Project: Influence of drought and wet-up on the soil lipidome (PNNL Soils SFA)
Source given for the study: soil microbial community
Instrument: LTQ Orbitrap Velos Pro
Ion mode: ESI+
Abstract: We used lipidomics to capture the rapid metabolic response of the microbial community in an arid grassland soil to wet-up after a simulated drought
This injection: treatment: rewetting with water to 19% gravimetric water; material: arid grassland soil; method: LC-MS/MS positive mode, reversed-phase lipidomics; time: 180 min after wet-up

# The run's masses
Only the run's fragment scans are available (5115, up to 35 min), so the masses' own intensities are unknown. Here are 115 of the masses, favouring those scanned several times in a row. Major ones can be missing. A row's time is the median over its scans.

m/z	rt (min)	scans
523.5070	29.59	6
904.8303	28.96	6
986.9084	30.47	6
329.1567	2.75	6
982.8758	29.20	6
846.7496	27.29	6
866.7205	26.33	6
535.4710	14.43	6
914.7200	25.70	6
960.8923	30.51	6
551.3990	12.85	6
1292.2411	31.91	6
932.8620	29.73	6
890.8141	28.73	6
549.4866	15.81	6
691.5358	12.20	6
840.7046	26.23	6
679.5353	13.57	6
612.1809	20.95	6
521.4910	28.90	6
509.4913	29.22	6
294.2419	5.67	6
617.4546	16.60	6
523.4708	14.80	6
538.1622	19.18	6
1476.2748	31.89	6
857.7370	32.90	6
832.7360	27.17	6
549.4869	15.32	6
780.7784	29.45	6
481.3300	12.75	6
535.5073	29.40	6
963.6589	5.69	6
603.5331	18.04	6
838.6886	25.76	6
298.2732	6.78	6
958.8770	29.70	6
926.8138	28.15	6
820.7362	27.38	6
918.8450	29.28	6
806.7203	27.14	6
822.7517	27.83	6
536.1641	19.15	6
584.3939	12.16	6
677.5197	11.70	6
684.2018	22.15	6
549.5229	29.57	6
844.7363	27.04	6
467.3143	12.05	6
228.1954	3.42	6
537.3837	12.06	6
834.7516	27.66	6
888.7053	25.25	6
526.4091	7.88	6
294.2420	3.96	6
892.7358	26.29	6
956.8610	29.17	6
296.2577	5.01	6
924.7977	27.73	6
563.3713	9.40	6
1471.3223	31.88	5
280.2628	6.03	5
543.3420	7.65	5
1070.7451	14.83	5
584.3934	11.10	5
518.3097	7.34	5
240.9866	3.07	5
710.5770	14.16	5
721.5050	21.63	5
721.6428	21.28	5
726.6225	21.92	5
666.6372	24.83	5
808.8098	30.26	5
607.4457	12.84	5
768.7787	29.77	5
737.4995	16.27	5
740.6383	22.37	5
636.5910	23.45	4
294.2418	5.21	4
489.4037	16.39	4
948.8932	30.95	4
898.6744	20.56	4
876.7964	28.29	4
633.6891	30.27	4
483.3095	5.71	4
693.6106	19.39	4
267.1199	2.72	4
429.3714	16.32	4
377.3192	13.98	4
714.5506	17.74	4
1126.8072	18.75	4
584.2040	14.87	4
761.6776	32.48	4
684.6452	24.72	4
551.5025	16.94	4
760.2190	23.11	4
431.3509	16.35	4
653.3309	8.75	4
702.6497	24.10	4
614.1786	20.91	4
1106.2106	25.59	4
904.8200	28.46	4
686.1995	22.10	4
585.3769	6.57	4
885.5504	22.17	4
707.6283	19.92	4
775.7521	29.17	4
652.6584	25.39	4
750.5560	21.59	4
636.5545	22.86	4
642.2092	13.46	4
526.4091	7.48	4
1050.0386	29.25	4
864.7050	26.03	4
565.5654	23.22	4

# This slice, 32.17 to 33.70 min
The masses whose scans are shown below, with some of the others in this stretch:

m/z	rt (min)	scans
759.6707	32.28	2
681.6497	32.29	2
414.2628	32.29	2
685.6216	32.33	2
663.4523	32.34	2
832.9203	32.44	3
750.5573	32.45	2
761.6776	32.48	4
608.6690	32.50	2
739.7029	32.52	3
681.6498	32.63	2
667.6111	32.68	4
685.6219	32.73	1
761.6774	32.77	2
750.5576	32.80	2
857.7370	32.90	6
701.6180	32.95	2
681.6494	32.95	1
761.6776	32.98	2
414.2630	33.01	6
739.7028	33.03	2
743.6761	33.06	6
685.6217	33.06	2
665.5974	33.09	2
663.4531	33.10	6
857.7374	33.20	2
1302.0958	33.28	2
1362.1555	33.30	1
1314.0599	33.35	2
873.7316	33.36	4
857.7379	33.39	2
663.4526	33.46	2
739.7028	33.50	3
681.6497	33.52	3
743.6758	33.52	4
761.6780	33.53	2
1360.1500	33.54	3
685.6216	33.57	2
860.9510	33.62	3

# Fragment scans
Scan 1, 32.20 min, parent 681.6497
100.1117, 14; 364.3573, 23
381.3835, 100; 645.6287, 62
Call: Tentatively CCCCCCC(O)CCCCCCCCCCC(=O)NCCCCCCNC(=O)CCCCCCCCCCC(O)CCCCCC or a related isomer (C42H84N2O4, [M+H]+).
Peak assignments: 100.1117 = C6H14N+; 364.3573 = C24H46NO+; 381.3835 = C24H49N2O+; 645.6287 = C42H81N2O2+ loss of 2 H2O

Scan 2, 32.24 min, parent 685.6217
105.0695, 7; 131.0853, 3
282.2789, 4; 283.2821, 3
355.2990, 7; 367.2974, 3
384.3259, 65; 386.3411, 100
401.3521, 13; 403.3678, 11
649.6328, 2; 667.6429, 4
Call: Tentative composition C44H81N2O3+.
Peak assignments: 105.0695 = C8H9+; 355.2990 = C25H39O+; 384.3259 = C26H42NO+; 386.3411 = C26H44NO+; 401.3521 = C26H45N2O+; 403.3678 = C26H47N2O+
Possible structures for C44H80N2O3 [M+H]+ (probability): CCCCCCCCCCCCCCCCCC(=O)NCc1cccc(CNC(=O)CCCCCCCCCCC(O)CCCCCC)c1 (0.15); CCCCCCCCCCCCCCCCCC(=O)NCc1ccc(CNC(=O)CCCCCCCCCCC(O)CCCCCC)cc1 (in silico) (0.04); none of these (0.81)

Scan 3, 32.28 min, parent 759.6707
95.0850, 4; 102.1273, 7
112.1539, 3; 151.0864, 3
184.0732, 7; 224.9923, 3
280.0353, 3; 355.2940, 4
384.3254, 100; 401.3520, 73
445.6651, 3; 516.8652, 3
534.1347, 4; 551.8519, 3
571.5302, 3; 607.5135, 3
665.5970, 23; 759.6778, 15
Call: Low-mass fragments fit 102.1273 C6H16N+. Formula candidates: C44H92N2O5P+ 0.21. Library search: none.

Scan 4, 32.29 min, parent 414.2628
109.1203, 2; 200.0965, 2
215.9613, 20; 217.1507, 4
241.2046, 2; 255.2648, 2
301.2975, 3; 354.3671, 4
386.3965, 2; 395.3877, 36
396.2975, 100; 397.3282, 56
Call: The ion is C25H36NO4+. This scan alone may not settle the call. Some main peaks are unassigned, so the spectrum may be mixed.

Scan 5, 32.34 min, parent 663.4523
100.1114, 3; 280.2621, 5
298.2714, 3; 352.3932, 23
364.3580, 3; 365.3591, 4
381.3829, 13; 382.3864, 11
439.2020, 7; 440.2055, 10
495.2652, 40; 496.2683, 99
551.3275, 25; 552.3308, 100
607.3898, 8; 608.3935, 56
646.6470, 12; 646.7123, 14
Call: The ion is C42H64O4P+.

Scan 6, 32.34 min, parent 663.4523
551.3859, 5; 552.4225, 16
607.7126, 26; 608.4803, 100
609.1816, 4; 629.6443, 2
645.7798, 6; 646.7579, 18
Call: The ion is C42H64O4P+. This scan alone may not settle the call.

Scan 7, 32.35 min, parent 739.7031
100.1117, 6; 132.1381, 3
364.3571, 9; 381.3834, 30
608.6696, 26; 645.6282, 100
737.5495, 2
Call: Formula candidates: C49H91N2O2+ 0.72. Under C49H91N2O2+: peaks explained: 645.6282 C42H81N2O2+, 608.6696 C41H86NO+, 381.3834 C24H49N2O+, 364.3571 C24H46NO+, 100.1117 C6H14N+. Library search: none.

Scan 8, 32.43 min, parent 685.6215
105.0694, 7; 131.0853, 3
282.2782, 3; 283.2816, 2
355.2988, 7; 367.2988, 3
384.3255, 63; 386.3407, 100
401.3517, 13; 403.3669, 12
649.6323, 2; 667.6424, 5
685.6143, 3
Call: Tentative composition C44H81N2O3+.
Peak assignments: 105.0694 = C8H9+; 355.2988 = C25H39O+; 384.3255 = C26H42NO+; 386.3407 = C26H44NO+; 401.3517 = C26H45N2O+; 403.3669 = C26H47N2O+; 685.6143 = C44H81N2O3+ (precursor)
Possible structures for C44H80N2O3 [M+H]+ (probability): CCCCCCCCCCCCCCCCCC(=O)NCc1cccc(CNC(=O)CCCCCCCCCCC(O)CCCCCC)c1 (0.15); CCCCCCCCCCCCCCCCCC(=O)NCc1ccc(CNC(=O)CCCCCCCCCCC(O)CCCCCC)cc1 (in silico) (0.04); none of these (0.81)

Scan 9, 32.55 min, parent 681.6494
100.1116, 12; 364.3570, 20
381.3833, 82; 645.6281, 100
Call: Tentatively CCCCCCC(O)CCCCCCCCCCC(=O)NCCCCCCNC(=O)CCCCCCCCCCC(O)CCCCCC or a related isomer (C42H84N2O4, [M+H]+).
Peak assignments: 100.1116 = C6H14N+; 364.3570 = C24H46NO+; 381.3833 = C24H49N2O+; 645.6281 = C42H81N2O2+ loss of 2 H2O

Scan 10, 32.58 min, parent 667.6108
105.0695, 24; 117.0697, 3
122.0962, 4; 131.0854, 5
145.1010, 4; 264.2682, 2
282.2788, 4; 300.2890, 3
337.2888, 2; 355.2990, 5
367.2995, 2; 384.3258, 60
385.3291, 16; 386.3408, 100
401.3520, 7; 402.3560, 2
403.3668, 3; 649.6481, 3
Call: Ion C44H79N2O2+, likely [M+H]+ of C44H78N2O2; structure open.
Peak assignments: 105.0695 = C8H9+; 122.0962 = C8H12N+; 131.0854 = C10H11+; 355.2990 = C25H39O+; 384.3258 = C26H42NO+; 386.3408 = C26H44NO+; 401.3520 = C26H45N2O+
Possible structures for C44H78N2O2 [M+H]+ (probability): CCCCCCCCC=CCCCCCCCC(=O)NCc1cccc(CNC(=O)CCCCCCCCCCCCCCCCC)c1 (in silico) (0.11); CCCCCCCCC=CCCCCCCCC(=O)NCc1ccc(CNC(=O)CCCCCCCCCCCCCCCCC)cc1 (in silico) (0.06); none of these (0.83)

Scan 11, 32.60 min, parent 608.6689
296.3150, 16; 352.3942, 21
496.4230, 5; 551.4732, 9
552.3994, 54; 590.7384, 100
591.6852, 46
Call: Likely inorganic or metal-containing ion. This scan alone may not settle the call.

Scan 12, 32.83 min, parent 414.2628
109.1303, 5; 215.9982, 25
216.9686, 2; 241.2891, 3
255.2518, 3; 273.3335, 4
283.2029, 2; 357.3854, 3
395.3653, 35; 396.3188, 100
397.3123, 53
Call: The ion is C25H36NO4+. This scan alone may not settle the call. Some main peaks are unassigned, so the spectrum may be mixed.

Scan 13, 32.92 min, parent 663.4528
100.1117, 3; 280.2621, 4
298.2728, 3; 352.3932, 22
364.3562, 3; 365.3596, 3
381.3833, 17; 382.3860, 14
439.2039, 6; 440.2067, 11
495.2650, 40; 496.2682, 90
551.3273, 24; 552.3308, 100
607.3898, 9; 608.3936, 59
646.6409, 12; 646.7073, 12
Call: The ion is C42H64O4P+.

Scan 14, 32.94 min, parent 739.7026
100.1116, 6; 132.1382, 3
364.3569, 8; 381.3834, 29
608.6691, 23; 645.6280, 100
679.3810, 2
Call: Low-mass fragments fit 100.1116 C6H14N+. Formula candidates: C49H91N2O2+ 0.43. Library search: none.

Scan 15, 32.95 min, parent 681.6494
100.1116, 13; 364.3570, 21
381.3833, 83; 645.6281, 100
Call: Tentatively CCCCCCC(O)CCCCCCCCCCC(=O)NCCCCCCNC(=O)CCCCCCCCCCC(O)CCCCCC or a related isomer (C42H84N2O4, [M+H]+). Class: Fatty Acyls.
Peak assignments: 100.1116 = C6H14N+; 364.3570 = C24H46NO+; 381.3833 = C24H49N2O+; 645.6281 = C42H81N2O2+ loss of 2 H2O

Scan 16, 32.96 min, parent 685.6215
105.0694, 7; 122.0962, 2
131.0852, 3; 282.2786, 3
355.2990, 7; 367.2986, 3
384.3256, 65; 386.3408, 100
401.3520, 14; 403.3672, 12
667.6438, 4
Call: Tentative composition C44H81N2O3+.
Peak assignments: 105.0694 = C8H9+; 355.2990 = C25H39O+; 384.3256 = C26H42NO+; 386.3408 = C26H44NO+; 401.3520 = C26H45N2O+; 403.3672 = C26H47N2O+
Possible structures for C44H80N2O3 [M+H]+ (probability): CCCCCCCCCCCCCCCCCC(=O)NCc1cccc(CNC(=O)CCCCCCCCCCC(O)CCCCCC)c1 (0.15); CCCCCCCCCCCCCCCCCC(=O)NCc1ccc(CNC(=O)CCCCCCCCCCC(O)CCCCCC)cc1 (in silico) (0.04); none of these (0.81)

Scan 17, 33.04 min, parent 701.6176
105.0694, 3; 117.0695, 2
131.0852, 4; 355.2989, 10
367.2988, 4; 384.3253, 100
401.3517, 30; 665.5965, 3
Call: Tentatively CCCCCCC(O)CCCCCCCCCCC(=O)NCc1cccc(CNC(=O)CCCCCCCCCCC(O)CCCCCC)c1 or a related isomer (C44H80N2O4, [M+H]+).
Peak assignments: 355.2989 = C25H39O+; 384.3253 = C26H42NO+; 401.3517 = C26H45N2O+

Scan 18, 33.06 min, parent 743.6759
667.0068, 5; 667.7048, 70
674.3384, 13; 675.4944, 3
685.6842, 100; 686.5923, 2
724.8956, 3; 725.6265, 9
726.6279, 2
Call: Tentative composition C49H88N2NaO+. This scan alone may not settle the call. Some main peaks are unassigned, so the spectrum may be mixed.

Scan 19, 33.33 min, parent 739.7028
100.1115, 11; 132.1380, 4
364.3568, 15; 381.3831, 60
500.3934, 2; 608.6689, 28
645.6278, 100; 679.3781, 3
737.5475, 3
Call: Low-mass fragments fit 100.1115 C6H14N+. Formula candidates: C49H91N2O2+ 0.50. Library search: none.

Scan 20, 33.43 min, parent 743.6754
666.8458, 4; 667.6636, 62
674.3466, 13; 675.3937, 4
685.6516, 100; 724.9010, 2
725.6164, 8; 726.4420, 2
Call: Tentative composition C49H88N2NaO+. This scan alone may not settle the call.
Peak assignments: 685.6516 = C49H83N+•

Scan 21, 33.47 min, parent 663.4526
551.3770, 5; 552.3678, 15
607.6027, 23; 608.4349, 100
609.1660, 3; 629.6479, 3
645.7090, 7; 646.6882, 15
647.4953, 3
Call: [M+H]+ of C42H63O4P, probably Tris(2,4-di-tert-butylphenyl)phosphate, CC(C)(C)c1ccc(OP(=O)(Oc2ccc(C(C)(C)C)cc2C(C)(C)C)Oc2ccc(C(C)(C)C)cc2C(C)(C)C)c(C(C)(C)C)c1. Class: Organic phosphoric acids and derivatives. This scan alone may not settle the call.
Peak assignments: 608.4349 = C39H61O3P+•
Possible structures for C42H63O4P [M+H]+ (probability): Tris(2,4-di-tert-butylphenyl)phosphate, CC(C)(C)c1ccc(OP(=O)(Oc2ccc(C(C)(C)C)cc2C(C)(C)C)Oc2ccc(C(C)(C)C)cc2C(C)(C)C)c(C(C)(C)C)c1 (0.77); none of these (0.23)

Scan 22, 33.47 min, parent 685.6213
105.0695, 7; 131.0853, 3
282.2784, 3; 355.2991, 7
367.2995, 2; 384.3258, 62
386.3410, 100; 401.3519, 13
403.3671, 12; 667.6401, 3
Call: Tentative composition C44H81N2O3+.
Peak assignments: 105.0695 = C8H9+; 355.2991 = C25H39O+; 384.3258 = C26H42NO+; 386.3410 = C26H44NO+; 401.3519 = C26H45N2O+; 403.3671 = C26H47N2O+
Possible structures for C44H80N2O3 [M+H]+ (probability): CCCCCCCCCCCCCCCCCC(=O)NCc1cccc(CNC(=O)CCCCCCCCCCC(O)CCCCCC)c1 (0.15); CCCCCCCCCCCCCCCCCC(=O)NCc1ccc(CNC(=O)CCCCCCCCCCC(O)CCCCCC)cc1 (in silico) (0.04); none of these (0.81)

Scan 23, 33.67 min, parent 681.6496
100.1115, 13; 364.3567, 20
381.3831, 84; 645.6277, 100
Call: Tentatively CCCCCCC(O)CCCCCCCCCCC(=O)NCCCCCCNC(=O)CCCCCCCCCCC(O)CCCCCC or a related isomer (C42H84N2O4, [M+H]+).
Peak assignments: 100.1115 = C6H14N+; 364.3567 = C24H46NO+; 381.3831 = C24H49N2O+; 645.6277 = C42H81N2O2+ loss of 2 H2O

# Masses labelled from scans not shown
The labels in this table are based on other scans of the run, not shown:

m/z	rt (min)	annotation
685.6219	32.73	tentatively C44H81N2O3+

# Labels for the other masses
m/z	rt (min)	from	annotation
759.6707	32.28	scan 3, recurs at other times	unknown (perhaps background, or a peak's tail)
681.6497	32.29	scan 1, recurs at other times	tentatively CCCCCCC(O)CCCCCCCCCCC(=O)NCCCCCCNC(=O)CCCCCCCCCCC(O)CCCCCC or an isomer, C42H84N2O4 [M+H]+, usually a lab contaminant (perhaps background, or a peak's tail)
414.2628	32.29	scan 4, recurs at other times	probably C25H36NO4+ (the spectrum may be mixed) (perhaps background, or a peak's tail)
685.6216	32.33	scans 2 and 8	tentatively C44H81N2O3+
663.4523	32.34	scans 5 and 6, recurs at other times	probably C42H64O4P+ (perhaps background, or a peak's tail)
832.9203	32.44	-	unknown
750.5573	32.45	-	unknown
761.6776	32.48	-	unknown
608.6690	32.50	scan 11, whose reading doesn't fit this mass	unknown
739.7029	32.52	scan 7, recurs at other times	unknown (perhaps background, or a peak's tail)
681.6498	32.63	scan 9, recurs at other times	tentatively CCCCCCC(O)CCCCCCCCCCC(=O)NCCCCCCNC(=O)CCCCCCCCCCC(O)CCCCCC or an isomer, C42H84N2O4 [M+H]+, usually a lab contaminant (perhaps background, or a peak's tail)
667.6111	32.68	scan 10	probably C44H78N2O2 [M+H]+
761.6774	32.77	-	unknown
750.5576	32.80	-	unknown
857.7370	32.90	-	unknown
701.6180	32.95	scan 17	tentatively CCCCCCC(O)CCCCCCCCCCC(=O)NCc1cccc(CNC(=O)CCCCCCCCCCC(O)CCCCCC)c1 or an isomer, C44H80N2O4 [M+H]+, usually a lab contaminant
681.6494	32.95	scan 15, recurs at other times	tentatively CCCCCCC(O)CCCCCCCCCCC(=O)NCCCCCCNC(=O)CCCCCCCCCCC(O)CCCCCC or an isomer, C42H84N2O4 [M+H]+, usually a lab contaminant (perhaps background, or a peak's tail)
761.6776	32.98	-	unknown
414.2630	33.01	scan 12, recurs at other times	probably C25H36NO4+ (the spectrum may be mixed) (perhaps background, or a peak's tail)
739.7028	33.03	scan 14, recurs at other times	unknown (perhaps background, or a peak's tail)
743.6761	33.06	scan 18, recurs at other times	tentatively C49H88N2NaO+ (the spectrum may be mixed) (perhaps background, or a peak's tail)
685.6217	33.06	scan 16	tentatively C44H81N2O3+
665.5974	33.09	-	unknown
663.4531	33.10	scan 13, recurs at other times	probably C42H64O4P+ (perhaps background, or a peak's tail)
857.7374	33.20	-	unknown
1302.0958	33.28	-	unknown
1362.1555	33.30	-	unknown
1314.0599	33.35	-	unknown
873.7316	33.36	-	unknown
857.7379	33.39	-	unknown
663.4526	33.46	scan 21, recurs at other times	likely Tris(2,4-di-tert-butylphenyl)phosphate, C42H63O4P [M+H]+, usually a lab contaminant (perhaps background, or a peak's tail)
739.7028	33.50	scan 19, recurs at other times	unknown (perhaps background, or a peak's tail)
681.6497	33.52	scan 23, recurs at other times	tentatively CCCCCCC(O)CCCCCCCCCCC(=O)NCCCCCCNC(=O)CCCCCCCCCCC(O)CCCCCC or an isomer, C42H84N2O4 [M+H]+, usually a lab contaminant (perhaps background, or a peak's tail)
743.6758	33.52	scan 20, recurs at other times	tentatively C49H88N2NaO+ (perhaps background, or a peak's tail)
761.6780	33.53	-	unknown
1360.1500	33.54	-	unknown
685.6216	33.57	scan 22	tentatively C44H81N2O3+
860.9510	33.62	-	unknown